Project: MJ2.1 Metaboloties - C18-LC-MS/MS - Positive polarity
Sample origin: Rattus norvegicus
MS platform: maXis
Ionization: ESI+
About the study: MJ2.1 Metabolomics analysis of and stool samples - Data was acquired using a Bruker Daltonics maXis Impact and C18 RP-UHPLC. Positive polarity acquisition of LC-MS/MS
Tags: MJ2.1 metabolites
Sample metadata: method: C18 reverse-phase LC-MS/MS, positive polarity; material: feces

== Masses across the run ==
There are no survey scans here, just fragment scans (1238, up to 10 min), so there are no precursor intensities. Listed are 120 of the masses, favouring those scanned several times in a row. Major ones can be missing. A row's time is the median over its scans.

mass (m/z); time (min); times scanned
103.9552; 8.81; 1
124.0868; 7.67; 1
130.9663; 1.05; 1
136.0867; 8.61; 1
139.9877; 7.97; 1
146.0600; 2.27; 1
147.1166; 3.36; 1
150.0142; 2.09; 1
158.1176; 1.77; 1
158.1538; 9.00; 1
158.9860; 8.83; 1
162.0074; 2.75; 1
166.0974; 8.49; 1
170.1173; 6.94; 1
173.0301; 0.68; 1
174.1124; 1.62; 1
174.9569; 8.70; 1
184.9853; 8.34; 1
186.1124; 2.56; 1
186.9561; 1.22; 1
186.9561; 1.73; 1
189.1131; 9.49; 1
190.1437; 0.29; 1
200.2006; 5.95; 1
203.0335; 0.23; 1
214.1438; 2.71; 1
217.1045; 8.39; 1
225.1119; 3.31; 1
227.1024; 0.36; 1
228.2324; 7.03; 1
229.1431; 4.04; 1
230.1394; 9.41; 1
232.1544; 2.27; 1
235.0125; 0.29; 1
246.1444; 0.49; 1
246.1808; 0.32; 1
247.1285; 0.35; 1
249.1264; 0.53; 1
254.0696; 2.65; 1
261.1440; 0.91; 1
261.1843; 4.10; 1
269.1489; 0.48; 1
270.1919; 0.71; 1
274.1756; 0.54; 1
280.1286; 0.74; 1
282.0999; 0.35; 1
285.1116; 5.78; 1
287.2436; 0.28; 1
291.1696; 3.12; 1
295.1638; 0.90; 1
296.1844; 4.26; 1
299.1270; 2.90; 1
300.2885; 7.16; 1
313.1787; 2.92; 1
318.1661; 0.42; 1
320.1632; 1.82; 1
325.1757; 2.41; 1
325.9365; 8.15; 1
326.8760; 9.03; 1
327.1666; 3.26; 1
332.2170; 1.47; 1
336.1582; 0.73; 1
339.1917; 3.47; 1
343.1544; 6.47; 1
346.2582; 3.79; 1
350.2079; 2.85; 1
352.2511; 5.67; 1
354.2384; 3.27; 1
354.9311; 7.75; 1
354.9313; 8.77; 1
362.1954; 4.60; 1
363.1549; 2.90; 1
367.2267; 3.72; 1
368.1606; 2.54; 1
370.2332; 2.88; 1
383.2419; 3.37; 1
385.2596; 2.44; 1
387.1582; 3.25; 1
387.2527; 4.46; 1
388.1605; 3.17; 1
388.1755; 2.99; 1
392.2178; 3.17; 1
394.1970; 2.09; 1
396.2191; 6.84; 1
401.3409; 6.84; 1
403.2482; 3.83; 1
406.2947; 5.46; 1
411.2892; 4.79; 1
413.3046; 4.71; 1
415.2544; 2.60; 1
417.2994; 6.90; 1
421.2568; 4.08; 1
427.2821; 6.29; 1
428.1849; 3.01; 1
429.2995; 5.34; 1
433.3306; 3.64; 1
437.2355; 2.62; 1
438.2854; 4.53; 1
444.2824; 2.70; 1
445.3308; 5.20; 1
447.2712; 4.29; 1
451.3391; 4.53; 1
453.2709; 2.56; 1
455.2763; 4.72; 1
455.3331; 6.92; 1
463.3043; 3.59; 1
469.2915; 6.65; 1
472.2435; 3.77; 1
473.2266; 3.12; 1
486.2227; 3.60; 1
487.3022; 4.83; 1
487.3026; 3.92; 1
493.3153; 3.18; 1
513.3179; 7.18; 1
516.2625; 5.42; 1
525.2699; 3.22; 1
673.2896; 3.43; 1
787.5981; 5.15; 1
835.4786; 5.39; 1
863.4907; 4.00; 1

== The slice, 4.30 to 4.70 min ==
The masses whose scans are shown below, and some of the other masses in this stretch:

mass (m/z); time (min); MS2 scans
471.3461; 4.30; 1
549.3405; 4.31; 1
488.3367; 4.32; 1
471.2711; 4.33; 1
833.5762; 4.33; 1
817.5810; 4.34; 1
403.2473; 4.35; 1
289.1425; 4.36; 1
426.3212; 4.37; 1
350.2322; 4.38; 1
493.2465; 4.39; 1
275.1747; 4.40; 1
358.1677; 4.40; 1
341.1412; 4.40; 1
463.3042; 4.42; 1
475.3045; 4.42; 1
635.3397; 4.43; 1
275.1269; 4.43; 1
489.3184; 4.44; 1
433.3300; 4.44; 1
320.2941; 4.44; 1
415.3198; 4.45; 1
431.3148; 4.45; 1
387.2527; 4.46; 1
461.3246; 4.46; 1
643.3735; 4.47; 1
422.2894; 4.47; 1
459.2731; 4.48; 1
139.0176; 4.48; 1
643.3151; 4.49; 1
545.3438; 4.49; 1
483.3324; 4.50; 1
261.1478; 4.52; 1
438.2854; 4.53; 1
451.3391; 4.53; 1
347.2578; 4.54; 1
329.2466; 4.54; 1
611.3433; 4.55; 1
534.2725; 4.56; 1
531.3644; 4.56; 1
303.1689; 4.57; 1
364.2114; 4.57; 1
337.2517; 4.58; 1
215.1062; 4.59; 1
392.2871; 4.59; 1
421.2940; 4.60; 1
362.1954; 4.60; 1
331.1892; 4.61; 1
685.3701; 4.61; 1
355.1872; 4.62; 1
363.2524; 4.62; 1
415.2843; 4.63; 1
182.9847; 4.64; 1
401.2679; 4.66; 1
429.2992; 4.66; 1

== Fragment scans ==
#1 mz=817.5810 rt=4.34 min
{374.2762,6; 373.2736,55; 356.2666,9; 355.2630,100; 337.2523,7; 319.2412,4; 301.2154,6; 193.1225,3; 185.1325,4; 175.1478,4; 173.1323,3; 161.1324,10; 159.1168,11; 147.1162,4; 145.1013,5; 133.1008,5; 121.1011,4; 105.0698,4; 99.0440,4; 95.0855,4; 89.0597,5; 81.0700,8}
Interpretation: Ion formula C48H81O10+; adduct and structure open. Confidence 1.00.
Peaks: m/z 373.2736 C24H37O3+ | m/z 355.2630 C24H35O2+ | m/z 337.2523 C24H33O+ | m/z 319.2412 C24H31+ | m/z 301.2154 C20H29O2+ | m/z 185.1325 C14H17+ | m/z 161.1324 C12H17+ | m/z 159.1168 C12H15+ | m/z 147.1162 C11H15+ | m/z 145.1013 C11H13+ | m/z 133.1008 C10H13+ | m/z 81.0700 C6H9+

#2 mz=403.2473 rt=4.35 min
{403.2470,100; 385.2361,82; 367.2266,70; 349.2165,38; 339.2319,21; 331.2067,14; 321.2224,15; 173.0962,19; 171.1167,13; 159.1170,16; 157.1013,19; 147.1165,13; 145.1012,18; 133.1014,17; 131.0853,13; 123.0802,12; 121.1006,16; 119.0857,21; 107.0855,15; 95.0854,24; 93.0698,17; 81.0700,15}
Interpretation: Likely formula C24H34O5 ([M+H]+, ion C24H35O5+). Confidence 0.82.
Peaks: m/z 403.2470 C24H35O5+ (precursor) | m/z 385.2361 C24H33O4+ (loss of H2O) | m/z 367.2266 C24H31O3+ (loss of 2 H2O) | m/z 349.2165 C24H29O2+ (loss of 3 H2O) | m/z 339.2319 C23H31O2+ (loss of CH2O2 + H2O) | m/z 331.2067 C24H27O+ | m/z 321.2224 C23H29O+ | m/z 173.0962 C12H13O+ | m/z 171.1167 C13H15+ | m/z 159.1170 C12H15+ | m/z 157.1013 C12H13+ | m/z 147.1165 C11H15+ | m/z 145.1012 C11H13+ | m/z 133.1014 C10H13+ | m/z 131.0853 C10H11+ | m/z 123.0802 C8H11O+ | m/z 121.1006 C9H13+ | m/z 119.0857 C9H11+ | m/z 107.0855 C8H11+ | m/z 95.0854 C7H11+ | m/z 93.0698 C7H9+ | m/z 81.0700 C6H9+

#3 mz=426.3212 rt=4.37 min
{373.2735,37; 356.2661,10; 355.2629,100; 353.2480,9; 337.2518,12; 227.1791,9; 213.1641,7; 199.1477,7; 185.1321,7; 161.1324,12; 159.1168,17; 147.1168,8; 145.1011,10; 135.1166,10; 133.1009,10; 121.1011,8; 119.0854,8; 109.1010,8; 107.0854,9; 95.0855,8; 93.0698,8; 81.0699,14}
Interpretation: C24H40O5, [M+NH4]+: cholic acid or an isomer (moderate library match). CC(CCC(=O)O)C1CCC2C3C(O)CC4CC(O)CCC4(C)C3CC(O)C12C.
Peaks: m/z 373.2735 C24H37O3+ (loss of 2 H2O + NH3) | m/z 355.2629 C24H35O2+ | m/z 337.2518 C24H33O+ | m/z 227.1791 C17H23+ | m/z 213.1641 C16H21+ | m/z 199.1477 C15H19+ | m/z 185.1321 C14H17+ | m/z 161.1324 C12H17+ | m/z 159.1168 C12H15+ | m/z 147.1168 C11H15+ | m/z 145.1011 C11H13+ | m/z 135.1166 C10H15+ | m/z 133.1009 C10H13+ | m/z 121.1011 C9H13+ | m/z 119.0854 C9H11+ | m/z 109.1010 C8H13+ | m/z 107.0854 C8H11+ | m/z 95.0855 C7H11+ | m/z 93.0698 C7H9+ | m/z 81.0699 C6H9+

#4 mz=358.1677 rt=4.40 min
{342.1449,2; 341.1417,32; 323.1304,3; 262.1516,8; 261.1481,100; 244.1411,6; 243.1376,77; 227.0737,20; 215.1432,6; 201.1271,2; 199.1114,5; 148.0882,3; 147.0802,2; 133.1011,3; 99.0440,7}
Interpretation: Ion formula C17H28NO5S+; adduct and structure open. Confidence 0.97.
Peaks: m/z 341.1417 C17H25O5S+ (loss of NH3) | m/z 261.1481 C16H21O3+ | m/z 243.1376 C16H19O2+ | m/z 227.0737 C11H15O3S+ | m/z 215.1432 C15H19O+ | m/z 199.1114 C14H15O+ | m/z 99.0440 C5H7O2+

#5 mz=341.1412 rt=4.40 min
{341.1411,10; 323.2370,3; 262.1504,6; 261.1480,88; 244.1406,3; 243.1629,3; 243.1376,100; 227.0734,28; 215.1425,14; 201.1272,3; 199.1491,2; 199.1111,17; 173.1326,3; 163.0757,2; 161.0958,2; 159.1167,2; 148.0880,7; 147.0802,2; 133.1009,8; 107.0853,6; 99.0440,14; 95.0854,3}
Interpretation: Ion formula C17H25O5S+; adduct and structure open. Another ion of the same compound would help confirm this. Confidence 0.94.
Peaks: m/z 341.1411 C17H25O5S+ (precursor) | m/z 261.1480 C16H21O3+ (loss of CH4O2S) | m/z 243.1376 C16H19O2+ | m/z 227.0734 C11H15O3S+ | m/z 215.1425 C15H19O+ | m/z 199.1111 C14H15O+ | m/z 133.1009 C10H13+ | m/z 107.0853 C8H11+ | m/z 99.0440 C5H7O2+

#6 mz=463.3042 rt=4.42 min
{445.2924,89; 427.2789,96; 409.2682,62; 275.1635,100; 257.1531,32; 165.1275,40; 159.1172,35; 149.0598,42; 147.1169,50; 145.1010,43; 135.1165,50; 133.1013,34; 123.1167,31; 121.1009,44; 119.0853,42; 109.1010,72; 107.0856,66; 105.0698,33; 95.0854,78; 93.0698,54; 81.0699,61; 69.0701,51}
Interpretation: Ion formula C27H43O6+; adduct and structure open. Confidence 0.93.
Peaks: m/z 275.1635 C17H23O3+ | m/z 257.1531 C17H21O2+ | m/z 165.1275 C11H17O+ | m/z 159.1172 C12H15+ | m/z 149.0598 C9H9O2+ | m/z 147.1169 C11H15+ | m/z 145.1010 C11H13+ | m/z 135.1165 C10H15+ | m/z 133.1013 C10H13+ | m/z 123.1167 C9H15+ | m/z 121.1009 C9H13+ | m/z 119.0853 C9H11+ | m/z 109.1010 C8H13+ | m/z 107.0856 C8H11+ | m/z 105.0698 C8H9+ | m/z 95.0854 C7H11+ | m/z 93.0698 C7H9+ | m/z 81.0699 C6H9+ | m/z 69.0701 C5H9+

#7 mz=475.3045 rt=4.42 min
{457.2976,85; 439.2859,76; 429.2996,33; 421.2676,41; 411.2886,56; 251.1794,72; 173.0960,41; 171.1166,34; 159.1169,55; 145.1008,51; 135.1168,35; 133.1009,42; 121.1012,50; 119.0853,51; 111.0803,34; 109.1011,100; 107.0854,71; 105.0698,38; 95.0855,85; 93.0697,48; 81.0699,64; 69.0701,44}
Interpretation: Ion formula C28H43O6+; adduct and structure open. Confidence 0.93.
Peaks: m/z 439.2859 C28H39O4+ (loss of 2 H2O) | m/z 429.2996 C27H41O4+ (loss of CH2O2) | m/z 411.2886 C27H39O3+ (loss of CH2O2 + H2O) | m/z 251.1794 C19H23+ | m/z 173.0960 C12H13O+ | m/z 171.1166 C13H15+ | m/z 159.1169 C12H15+ | m/z 145.1008 C11H13+ | m/z 135.1168 C10H15+ | m/z 133.1009 C10H13+ | m/z 121.1012 C9H13+ | m/z 119.0853 C9H11+ | m/z 111.0803 C7H11O+ | m/z 109.1011 C8H13+ | m/z 107.0854 C8H11+ | m/z 105.0698 C8H9+ | m/z 95.0855 C7H11+ | m/z 93.0697 C7H9+ | m/z 81.0699 C6H9+ | m/z 69.0701 C5H9+

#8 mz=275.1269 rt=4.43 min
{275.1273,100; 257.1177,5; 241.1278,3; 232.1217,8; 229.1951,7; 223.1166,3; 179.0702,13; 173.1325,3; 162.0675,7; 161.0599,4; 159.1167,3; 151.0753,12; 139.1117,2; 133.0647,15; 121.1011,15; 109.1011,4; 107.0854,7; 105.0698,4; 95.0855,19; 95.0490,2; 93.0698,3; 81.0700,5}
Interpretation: Ion formula C16H19O4+; adduct and structure open. Confidence 1.00.
Peaks: m/z 275.1273 C16H19O4+ (precursor) | m/z 257.1177 C16H17O3+ (loss of H2O) | m/z 179.0702 C10H11O3+ (loss of C6H8O) | m/z 173.1325 C13H17+ | m/z 162.0675 C10H10O2+• | m/z 161.0599 C10H9O2+ | m/z 159.1167 C12H15+ | m/z 151.0753 C9H11O2+ | m/z 139.1117 C9H15O+ | m/z 133.0647 C9H9O+ | m/z 121.1011 C9H13+ | m/z 109.1011 C8H13+ | m/z 107.0854 C8H11+ | m/z 105.0698 C8H9+ | m/z 95.0855 C7H11+ | m/z 95.0490 C6H7O+ | m/z 93.0698 C7H9+ | m/z 81.0700 C6H9+

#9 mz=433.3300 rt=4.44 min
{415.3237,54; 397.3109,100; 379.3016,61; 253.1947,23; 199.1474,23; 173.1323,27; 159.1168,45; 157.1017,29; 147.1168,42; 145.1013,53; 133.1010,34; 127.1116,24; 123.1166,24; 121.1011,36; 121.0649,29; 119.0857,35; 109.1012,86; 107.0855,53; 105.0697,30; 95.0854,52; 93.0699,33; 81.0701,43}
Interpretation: Ion formula C27H45O4+; adduct and structure open. Confidence 1.00.
Peaks: m/z 397.3109 C27H41O2+ (loss of 2 H2O) | m/z 199.1474 C15H19+ | m/z 173.1323 C13H17+ | m/z 159.1168 C12H15+ | m/z 157.1017 C12H13+ | m/z 147.1168 C11H15+ | m/z 145.1013 C11H13+ | m/z 133.1010 C10H13+ | m/z 127.1116 C8H15O+ | m/z 123.1166 C9H15+ | m/z 121.1011 C9H13+ | m/z 121.0649 C8H9O+ | m/z 119.0857 C9H11+ | m/z 109.1012 C8H13+ | m/z 107.0855 C8H11+ | m/z 105.0697 C8H9+ | m/z 95.0854 C7H11+ | m/z 93.0699 C7H9+ | m/z 81.0701 C6H9+

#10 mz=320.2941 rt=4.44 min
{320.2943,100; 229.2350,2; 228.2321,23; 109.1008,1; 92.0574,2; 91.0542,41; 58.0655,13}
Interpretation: Likely formula C21H38NO ([M]+, ion C21H38NO+). Confidence 0.95.
Possible structures for C21H38NO [M]+ (probability): benzyl-(12-hydroxydodecyl)-dimethylazanium, C[N+](C)(CCCCCCCCCCCCO)Cc1ccccc1, p=48% | benzyl-(2-hydroxydodecyl)-dimethylazanium, CCCCCCCCCCC(O)C[N+](C)(C)Cc1ccccc1, p=12% | benzyl-(11-hydroxydodecyl)-dimethylazanium, CC(O)CCCCCCCCCC[N+](C)(C)Cc1ccccc1, p=10% | none of these, p=30%
Peaks: m/z 320.2943 C21H38NO+ (precursor) | m/z 228.2321 C14H30NO+ (loss of C7H8) | m/z 91.0542 C7H7+ | m/z 58.0655 C3H8N+

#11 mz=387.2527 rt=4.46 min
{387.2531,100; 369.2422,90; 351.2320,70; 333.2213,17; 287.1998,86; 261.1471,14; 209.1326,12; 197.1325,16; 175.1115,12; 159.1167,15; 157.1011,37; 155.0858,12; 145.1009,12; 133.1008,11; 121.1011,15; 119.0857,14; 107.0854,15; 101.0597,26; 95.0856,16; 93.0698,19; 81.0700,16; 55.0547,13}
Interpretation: Ion formula C24H35O4+; adduct and structure open. Confidence 1.00. Class: Steroids and steroid derivatives.
Peaks: m/z 387.2531 C24H35O4+ (precursor) | m/z 369.2422 C24H33O3+ (loss of H2O) | m/z 351.2320 C24H31O2+ (loss of 2 H2O) | m/z 333.2213 C24H29O+ (loss of 3 H2O) | m/z 287.1998 C19H27O2+ | m/z 209.1326 C16H17+ | m/z 197.1325 C15H17+ | m/z 175.1115 C12H15O+ | m/z 159.1167 C12H15+ | m/z 157.1011 C12H13+ | m/z 155.0858 C12H11+ | m/z 145.1009 C11H13+ | m/z 133.1008 C10H13+ | m/z 121.1011 C9H13+ | m/z 119.0857 C9H11+ | m/z 107.0854 C8H11+ | m/z 101.0597 C5H9O2+ | m/z 95.0856 C7H11+ | m/z 93.0698 C7H9+ | m/z 81.0700 C6H9+ | m/z 55.0547 C4H7+

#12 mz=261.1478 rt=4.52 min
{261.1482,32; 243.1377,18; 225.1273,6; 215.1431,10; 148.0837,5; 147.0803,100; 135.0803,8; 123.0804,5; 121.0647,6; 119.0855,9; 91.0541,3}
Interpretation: Ion formula C16H21O3+; adduct and structure open. Confidence 1.00.
Peaks: m/z 261.1482 C16H21O3+ (precursor) | m/z 243.1377 C16H19O2+ (loss of H2O) | m/z 225.1273 C16H17O+ (loss of 2 H2O) | m/z 215.1431 C15H19O+ (loss of CH2O2) | m/z 147.0803 C10H11O+ | m/z 135.0803 C9H11O+ | m/z 123.0804 C8H11O+ | m/z 121.0647 C8H9O+ | m/z 119.0855 C9H11+

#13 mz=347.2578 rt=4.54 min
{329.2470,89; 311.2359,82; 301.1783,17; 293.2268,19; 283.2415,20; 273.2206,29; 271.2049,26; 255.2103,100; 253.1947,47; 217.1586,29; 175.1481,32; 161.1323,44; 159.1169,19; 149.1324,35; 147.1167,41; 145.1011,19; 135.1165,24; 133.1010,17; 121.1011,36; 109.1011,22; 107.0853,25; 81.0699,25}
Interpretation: Ion formula C22H35O3+; adduct and structure open. Confidence 1.00. Class: Steroids and steroid derivatives.
Possible structures (probability): CC1C(=O)OC2CC3C4CCC5CC(O)CCC5(C)C4CCC3(C)C21 as [M+H]+, p=13% | Dinordeoxycholic acid, CC(C(=O)O)C1CCC2C3CCC4CC(O)CCC4(C)C3CC(O)C12C as [M+H-H2O]+, p=6% | Bis-nor-chenodeoxycholic-acid, CC(C(=O)O)C1CCC2C3C(O)CC4CC(O)CCC4(C)C3CCC12C as [M+H-H2O]+, p=4% | none of these, p=77%
Peaks: m/z 329.2470 C22H33O2+ (loss of H2O) | m/z 311.2359 C22H31O+ (loss of 2 H2O) | m/z 293.2268 C22H29+ (loss of 3 H2O) | m/z 283.2415 C21H31+ (loss of CH2O2 + H2O) | m/z 273.2206 C19H29O+ (loss of C3H6O2) | m/z 271.2049 C19H27O+ (loss of C3H8O2) | m/z 255.2103 C19H27+ (loss of C3H8O3) | m/z 253.1947 C19H25+ | m/z 217.1586 C15H21O+ | m/z 175.1481 C13H19+ | m/z 161.1323 C12H17+ | m/z 159.1169 C12H15+ | m/z 149.1324 C11H17+ | m/z 147.1167 C11H15+ | m/z 145.1011 C11H13+ | m/z 135.1165 C10H15+ | m/z 133.1010 C10H13+ | m/z 121.1011 C9H13+ | m/z 109.1011 C8H13+ | m/z 107.0853 C8H11+ | m/z 81.0699 C6H9+

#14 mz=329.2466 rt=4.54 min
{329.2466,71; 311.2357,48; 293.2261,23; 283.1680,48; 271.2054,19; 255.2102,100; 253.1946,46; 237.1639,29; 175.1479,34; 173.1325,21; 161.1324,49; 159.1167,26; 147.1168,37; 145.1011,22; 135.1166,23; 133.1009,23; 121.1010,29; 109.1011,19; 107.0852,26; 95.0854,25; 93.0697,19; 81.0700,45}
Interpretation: Ion formula C22H33O2+; adduct and structure open. Confidence 1.00.
Peaks: m/z 329.2466 C22H33O2+ (precursor) | m/z 311.2357 C22H31O+ (loss of H2O) | m/z 293.2261 C22H29+ (loss of 2 H2O) | m/z 271.2054 C19H27O+ (loss of C3H6O) | m/z 255.2102 C19H27+ (loss of C3H6O2) | m/z 253.1946 C19H25+ (loss of C3H8O2) | m/z 175.1479 C13H19+ | m/z 173.1325 C13H17+ | m/z 161.1324 C12H17+ | m/z 159.1167 C12H15+ | m/z 147.1168 C11H15+ | m/z 145.1011 C11H13+ | m/z 135.1166 C10H15+ | m/z 133.1009 C10H13+ | m/z 121.1010 C9H13+ | m/z 109.1011 C8H13+ | m/z 107.0852 C8H11+ | m/z 95.0854 C7H11+ | m/z 93.0697 C7H9+ | m/z 81.0700 C6H9+

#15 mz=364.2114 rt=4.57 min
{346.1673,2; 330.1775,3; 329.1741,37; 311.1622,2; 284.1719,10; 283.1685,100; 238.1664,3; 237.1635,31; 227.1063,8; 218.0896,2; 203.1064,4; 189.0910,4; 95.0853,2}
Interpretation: Likely formula C20H26O5 ([M+NH4]+, ion C20H30NO5+). Confidence 0.99.
Possible structures for C20H26O5 [M+NH4]+ (probability): CC(C(=O)O)c1ccc2c(c1)C(O)CC1C(C)(C(=O)O)CCCC21C (in silico), p=8% | CC(CO)c1ccc2c(c1)C(=O)CC1C(C)(C(=O)O)CCC(O)C21C, p=5% | none of these, p=87%
Peaks: m/z 329.1741 C20H25O4+ (loss of H2O + NH3) | m/z 283.1685 C19H23O2+ | m/z 237.1635 C18H21+ | m/z 189.0910 C12H13O2+

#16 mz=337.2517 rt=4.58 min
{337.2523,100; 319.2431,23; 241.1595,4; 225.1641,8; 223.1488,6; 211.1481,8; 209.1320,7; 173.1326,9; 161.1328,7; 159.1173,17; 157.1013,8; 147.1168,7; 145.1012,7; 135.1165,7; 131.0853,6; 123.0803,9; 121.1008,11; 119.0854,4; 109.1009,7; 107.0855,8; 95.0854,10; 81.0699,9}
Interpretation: Ion formula C24H33O+; adduct and structure open. Confidence 0.97.
Peaks: m/z 337.2523 C24H33O+ (precursor) | m/z 319.2431 C24H31+ (loss of H2O) | m/z 241.1595 C17H21O+ (loss of C7H12) | m/z 225.1641 C17H21+ | m/z 223.1488 C17H19+ | m/z 211.1481 C16H19+ | m/z 209.1320 C16H17+ | m/z 173.1326 C13H17+ | m/z 161.1328 C12H17+ | m/z 159.1173 C12H15+ | m/z 157.1013 C12H13+ | m/z 147.1168 C11H15+ | m/z 145.1012 C11H13+ | m/z 135.1165 C10H15+ | m/z 131.0853 C10H11+ | m/z 123.0803 C8H11O+ | m/z 121.1008 C9H13+ | m/z 119.0854 C9H11+ | m/z 109.1009 C8H13+ | m/z 107.0855 C8H11+ | m/z 95.0854 C7H11+ | m/z 81.0699 C6H9+

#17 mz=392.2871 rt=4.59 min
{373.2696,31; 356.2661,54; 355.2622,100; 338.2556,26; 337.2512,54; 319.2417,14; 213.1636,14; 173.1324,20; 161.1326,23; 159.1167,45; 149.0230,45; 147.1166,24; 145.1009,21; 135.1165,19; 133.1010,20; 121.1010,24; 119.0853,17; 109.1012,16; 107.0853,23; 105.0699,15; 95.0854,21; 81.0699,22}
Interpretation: Likely formula C24H38O4 ([M+H]+, ion C24H39O4+). Confidence 0.75. Class: Steroids and steroid derivatives. The selected precursor is its M+1 isotope peak.

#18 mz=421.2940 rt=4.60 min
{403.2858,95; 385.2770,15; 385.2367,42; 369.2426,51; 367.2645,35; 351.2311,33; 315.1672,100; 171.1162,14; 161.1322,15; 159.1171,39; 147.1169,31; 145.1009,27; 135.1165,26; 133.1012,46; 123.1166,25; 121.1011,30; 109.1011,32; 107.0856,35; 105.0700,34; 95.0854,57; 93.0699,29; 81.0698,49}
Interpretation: Ion formula C25H41O5+; adduct and structure open. Confidence 0.95.
Peaks: m/z 403.2858 C25H39O4+ (loss of H2O) | m/z 369.2426 C24H33O3+ | m/z 367.2645 C25H35O2+ (loss of 3 H2O) | m/z 351.2311 C24H31O2+ | m/z 171.1162 C13H15+ | m/z 161.1322 C12H17+ | m/z 159.1171 C12H15+ | m/z 147.1169 C11H15+ | m/z 145.1009 C11H13+ | m/z 135.1165 C10H15+ | m/z 133.1012 C10H13+ | m/z 123.1166 C9H15+ | m/z 121.1011 C9H13+ | m/z 109.1011 C8H13+ | m/z 107.0856 C8H11+ | m/z 105.0700 C8H9+ | m/z 95.0854 C7H11+ | m/z 93.0699 C7H9+ | m/z 81.0698 C6H9+

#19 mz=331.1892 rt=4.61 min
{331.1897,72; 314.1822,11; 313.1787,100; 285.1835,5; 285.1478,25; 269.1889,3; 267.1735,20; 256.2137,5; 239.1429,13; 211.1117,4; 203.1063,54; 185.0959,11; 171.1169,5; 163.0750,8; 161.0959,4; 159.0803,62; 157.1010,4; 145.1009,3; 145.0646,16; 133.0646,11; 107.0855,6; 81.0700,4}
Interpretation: Ion formula C20H27O4+; adduct and structure open. Confidence 1.00. Class: Prenol lipids.
Peaks: m/z 331.1897 C20H27O4+ (precursor) | m/z 313.1787 C20H25O3+ (loss of H2O) | m/z 285.1835 C19H25O2+ (loss of CH2O2) | m/z 285.1478 C18H21O3+ (loss of C2H6O) | m/z 267.1735 C19H23O+ (loss of CH2O2 + H2O) | m/z 239.1429 C17H19O+ (loss of C3H8O3) | m/z 211.1117 C15H15O+ | m/z 203.1063 C13H15O2+ | m/z 185.0959 C13H13O+ | m/z 171.1169 C13H15+ | m/z 163.0750 C10H11O2+ | m/z 159.0803 C11H11O+ | m/z 157.1010 C12H13+ | m/z 145.0646 C10H9O+ | m/z 133.0646 C9H9O+ | m/z 107.0855 C8H11+

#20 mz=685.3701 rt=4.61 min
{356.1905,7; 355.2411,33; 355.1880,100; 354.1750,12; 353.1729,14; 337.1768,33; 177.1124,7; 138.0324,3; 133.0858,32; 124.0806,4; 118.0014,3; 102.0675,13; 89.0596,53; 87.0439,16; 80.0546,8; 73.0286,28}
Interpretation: Low-mass fragments fit 133.0858 C6H13O3+, 89.0596 C4H9O2+, 87.0439 C4H7O2+, 73.0286 C3H5O2+. Possible markers: 133.0858 (polyethylene glycol unit), 89.0596 (polyethylene glycol unit).

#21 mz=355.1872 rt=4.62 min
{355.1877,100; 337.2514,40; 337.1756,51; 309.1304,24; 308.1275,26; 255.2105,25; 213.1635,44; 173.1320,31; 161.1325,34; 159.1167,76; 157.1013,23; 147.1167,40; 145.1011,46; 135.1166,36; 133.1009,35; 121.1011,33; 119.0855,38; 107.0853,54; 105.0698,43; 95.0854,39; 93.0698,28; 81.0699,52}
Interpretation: Likely formula C20H28O4 ([M+Na]+, ion C20H28NaO4+). Confidence 0.87.
Peaks: m/z 355.1877 C20H28NaO4+ (precursor) | m/z 213.1635 C16H21+ | m/z 173.1320 C13H17+ | m/z 161.1325 C12H17+ | m/z 159.1167 C12H15+ | m/z 157.1013 C12H13+ | m/z 147.1167 C11H15+ | m/z 145.1011 C11H13+ | m/z 135.1166 C10H15+ | m/z 133.1009 C10H13+ | m/z 121.1011 C9H13+ | m/z 119.0855 C9H11+ | m/z 107.0853 C8H11+ | m/z 105.0698 C8H9+ | m/z 95.0854 C7H11+ | m/z 93.0698 C7H9+ | m/z 81.0699 C6H9+

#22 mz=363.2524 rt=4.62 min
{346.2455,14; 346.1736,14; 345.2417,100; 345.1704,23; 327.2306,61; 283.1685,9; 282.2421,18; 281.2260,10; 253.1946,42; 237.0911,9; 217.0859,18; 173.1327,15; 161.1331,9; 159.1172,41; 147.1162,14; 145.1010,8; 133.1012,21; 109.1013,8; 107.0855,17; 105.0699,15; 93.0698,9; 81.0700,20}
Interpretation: Ion formula C22H35O4+; adduct and structure open. Confidence 1.00.
Peaks: m/z 345.2417 C22H33O3+ (loss of H2O) | m/z 327.2306 C22H31O2+ (loss of 2 H2O) | m/z 283.1685 C19H23O2+ | m/z 281.2260 C21H29+ | m/z 253.1946 C19H25+ | m/z 173.1327 C13H17+ | m/z 161.1331 C12H17+ | m/z 159.1172 C12H15+ | m/z 147.1162 C11H15+ | m/z 145.1010 C11H13+ | m/z 133.1012 C10H13+ | m/z 109.1013 C8H13+ | m/z 107.0855 C8H11+ | m/z 105.0699 C8H9+ | m/z 93.0698 C7H9+ | m/z 81.0700 C6H9+

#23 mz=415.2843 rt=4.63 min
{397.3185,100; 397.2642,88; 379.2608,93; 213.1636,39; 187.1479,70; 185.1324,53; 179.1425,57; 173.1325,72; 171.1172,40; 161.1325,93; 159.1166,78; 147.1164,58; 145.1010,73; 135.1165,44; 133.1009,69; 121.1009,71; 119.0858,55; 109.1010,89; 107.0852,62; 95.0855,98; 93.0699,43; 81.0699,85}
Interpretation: Ion formula C26H39O4+; adduct and structure open. Confidence 0.99.
Peaks: m/z 213.1636 C16H21+ | m/z 187.1479 C14H19+ | m/z 185.1324 C14H17+ | m/z 179.1425 C12H19O+ | m/z 173.1325 C13H17+ | m/z 171.1172 C13H15+ | m/z 161.1325 C12H17+ | m/z 159.1166 C12H15+ | m/z 147.1164 C11H15+ | m/z 145.1010 C11H13+ | m/z 135.1165 C10H15+ | m/z 133.1009 C10H13+ | m/z 121.1009 C9H13+ | m/z 119.0858 C9H11+ | m/z 109.1010 C8H13+ | m/z 107.0852 C8H11+ | m/z 95.0855 C7H11+ | m/z 93.0699 C7H9+ | m/z 81.0699 C6H9+

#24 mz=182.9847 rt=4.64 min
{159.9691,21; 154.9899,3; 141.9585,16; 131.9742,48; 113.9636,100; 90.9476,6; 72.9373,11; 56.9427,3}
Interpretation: Likely inorganic or metal-containing ion. Confidence 0.80.

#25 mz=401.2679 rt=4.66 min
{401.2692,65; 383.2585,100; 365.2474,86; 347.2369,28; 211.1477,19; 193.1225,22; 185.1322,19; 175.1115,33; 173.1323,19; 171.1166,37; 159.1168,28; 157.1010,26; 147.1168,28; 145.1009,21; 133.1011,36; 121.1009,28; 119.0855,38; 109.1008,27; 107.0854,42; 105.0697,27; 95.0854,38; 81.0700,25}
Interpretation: Ion formula C25H37O4+; adduct and structure open. Confidence 0.99.
Peaks: m/z 401.2692 C25H37O4+ (precursor) | m/z 383.2585 C25H35O3+ (loss of H2O) | m/z 365.2474 C25H33O2+ (loss of 2 H2O) | m/z 347.2369 C25H31O+ (loss of 3 H2O) | m/z 211.1477 C16H19+ | m/z 193.1225 C12H17O2+ | m/z 185.1322 C14H17+ | m/z 175.1115 C12H15O+ | m/z 173.1323 C13H17+ | m/z 171.1166 C13H15+ | m/z 159.1168 C12H15+ | m/z 157.1010 C12H13+ | m/z 147.1168 C11H15+ | m/z 145.1009 C11H13+ | m/z 133.1011 C10H13+ | m/z 121.1009 C9H13+ | m/z 119.0855 C9H11+ | m/z 109.1008 C8H13+ | m/z 107.0854 C8H11+ | m/z 105.0697 C8H9+ | m/z 95.0854 C7H11+ | m/z 81.0700 C6H9+

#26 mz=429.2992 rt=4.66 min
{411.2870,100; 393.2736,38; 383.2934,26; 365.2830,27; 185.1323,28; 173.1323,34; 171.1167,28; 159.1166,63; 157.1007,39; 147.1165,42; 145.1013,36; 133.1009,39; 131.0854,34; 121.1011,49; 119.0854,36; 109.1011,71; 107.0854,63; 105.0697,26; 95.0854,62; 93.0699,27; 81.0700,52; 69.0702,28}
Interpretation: Ion formula C27H41O4+; adduct and structure open. Confidence 1.00.
Peaks: m/z 383.2934 C26H39O2+ (loss of CH2O2) | m/z 365.2830 C26H37O+ (loss of CH2O2 + H2O) | m/z 185.1323 C14H17+ | m/z 173.1323 C13H17+ | m/z 171.1167 C13H15+ | m/z 159.1166 C12H15+ | m/z 157.1007 C12H13+ | m/z 147.1165 C11H15+ | m/z 145.1013 C11H13+ | m/z 133.1009 C10H13+ | m/z 131.0854 C10H11+ | m/z 121.1011 C9H13+ | m/z 119.0854 C9H11+ | m/z 109.1011 C8H13+ | m/z 107.0854 C8H11+ | m/z 105.0697 C8H9+ | m/z 95.0854 C7H11+ | m/z 93.0699 C7H9+ | m/z 81.0700 C6H9+ | m/z 69.0702 C5H9+

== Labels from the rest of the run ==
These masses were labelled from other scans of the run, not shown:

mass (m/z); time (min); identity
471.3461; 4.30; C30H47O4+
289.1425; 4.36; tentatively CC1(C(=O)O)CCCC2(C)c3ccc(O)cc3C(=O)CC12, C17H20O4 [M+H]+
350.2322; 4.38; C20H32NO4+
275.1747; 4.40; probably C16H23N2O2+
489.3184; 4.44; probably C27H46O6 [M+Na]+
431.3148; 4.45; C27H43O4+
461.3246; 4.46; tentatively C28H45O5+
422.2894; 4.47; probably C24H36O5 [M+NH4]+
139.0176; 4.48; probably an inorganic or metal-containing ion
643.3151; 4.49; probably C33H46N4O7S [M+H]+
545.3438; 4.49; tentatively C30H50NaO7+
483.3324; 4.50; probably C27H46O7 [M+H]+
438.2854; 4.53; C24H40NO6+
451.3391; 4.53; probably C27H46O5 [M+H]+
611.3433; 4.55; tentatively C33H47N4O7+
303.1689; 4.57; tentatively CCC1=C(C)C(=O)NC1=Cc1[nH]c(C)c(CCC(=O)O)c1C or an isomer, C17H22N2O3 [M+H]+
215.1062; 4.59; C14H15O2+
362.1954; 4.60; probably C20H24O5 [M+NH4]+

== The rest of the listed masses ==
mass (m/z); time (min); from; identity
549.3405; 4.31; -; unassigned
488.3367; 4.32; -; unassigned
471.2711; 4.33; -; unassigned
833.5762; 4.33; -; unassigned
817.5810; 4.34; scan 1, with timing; probably [2M+H]+ of the molecule that gives 426.3212 (tentatively cholic acid or an isomer)
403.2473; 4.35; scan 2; probably C24H34O5 [M+H]+
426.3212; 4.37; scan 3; tentatively cholic acid or an isomer, C24H40O5 [M+NH4]+
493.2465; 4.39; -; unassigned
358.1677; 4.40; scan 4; C17H28NO5S+
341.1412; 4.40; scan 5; probably C17H25O5S+
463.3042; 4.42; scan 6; C27H43O6+
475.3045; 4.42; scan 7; C28H43O6+
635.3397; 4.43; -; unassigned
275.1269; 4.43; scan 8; C16H19O4+
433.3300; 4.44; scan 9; C27H45O4+
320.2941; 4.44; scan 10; probably C21H38NO [M]+
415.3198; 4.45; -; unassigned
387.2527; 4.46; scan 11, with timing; probably [M+H-H2O]+ of the molecule that gives 422.2894 (C24H36O5)
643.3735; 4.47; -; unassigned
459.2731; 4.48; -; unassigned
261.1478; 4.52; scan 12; C16H21O3+
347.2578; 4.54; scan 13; C22H35O3+
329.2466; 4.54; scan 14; C22H33O2+
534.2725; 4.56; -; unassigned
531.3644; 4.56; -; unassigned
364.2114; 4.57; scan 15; probably C20H26O5 [M+NH4]+
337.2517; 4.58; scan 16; C24H33O+
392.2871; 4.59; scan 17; perhaps an isotope peak of C24H39O4+
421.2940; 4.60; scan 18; C25H41O5+
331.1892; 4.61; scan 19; C20H27O4+
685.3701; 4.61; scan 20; unassigned
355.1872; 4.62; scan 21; probably C20H28O4 [M+Na]+
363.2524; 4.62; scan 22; C22H35O4+
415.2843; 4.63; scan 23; C26H39O4+
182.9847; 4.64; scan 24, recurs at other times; probably an inorganic or metal-containing ion (perhaps background, or a peak's tail)
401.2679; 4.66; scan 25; C25H37O4+
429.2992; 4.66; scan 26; C27H41O4+

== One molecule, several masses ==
- At 4.37 min, 2 masses probably come from one molecule, tentatively cholic acid or an isomer (C24H40O5): 426.3212 [M+NH4]+ and 817.5810 [2M+H]+.
- At 4.47 min, 2 masses probably come from one molecule, C24H36O5: 422.2894 [M+NH4]+ and 387.2527 [M+H-H2O]+.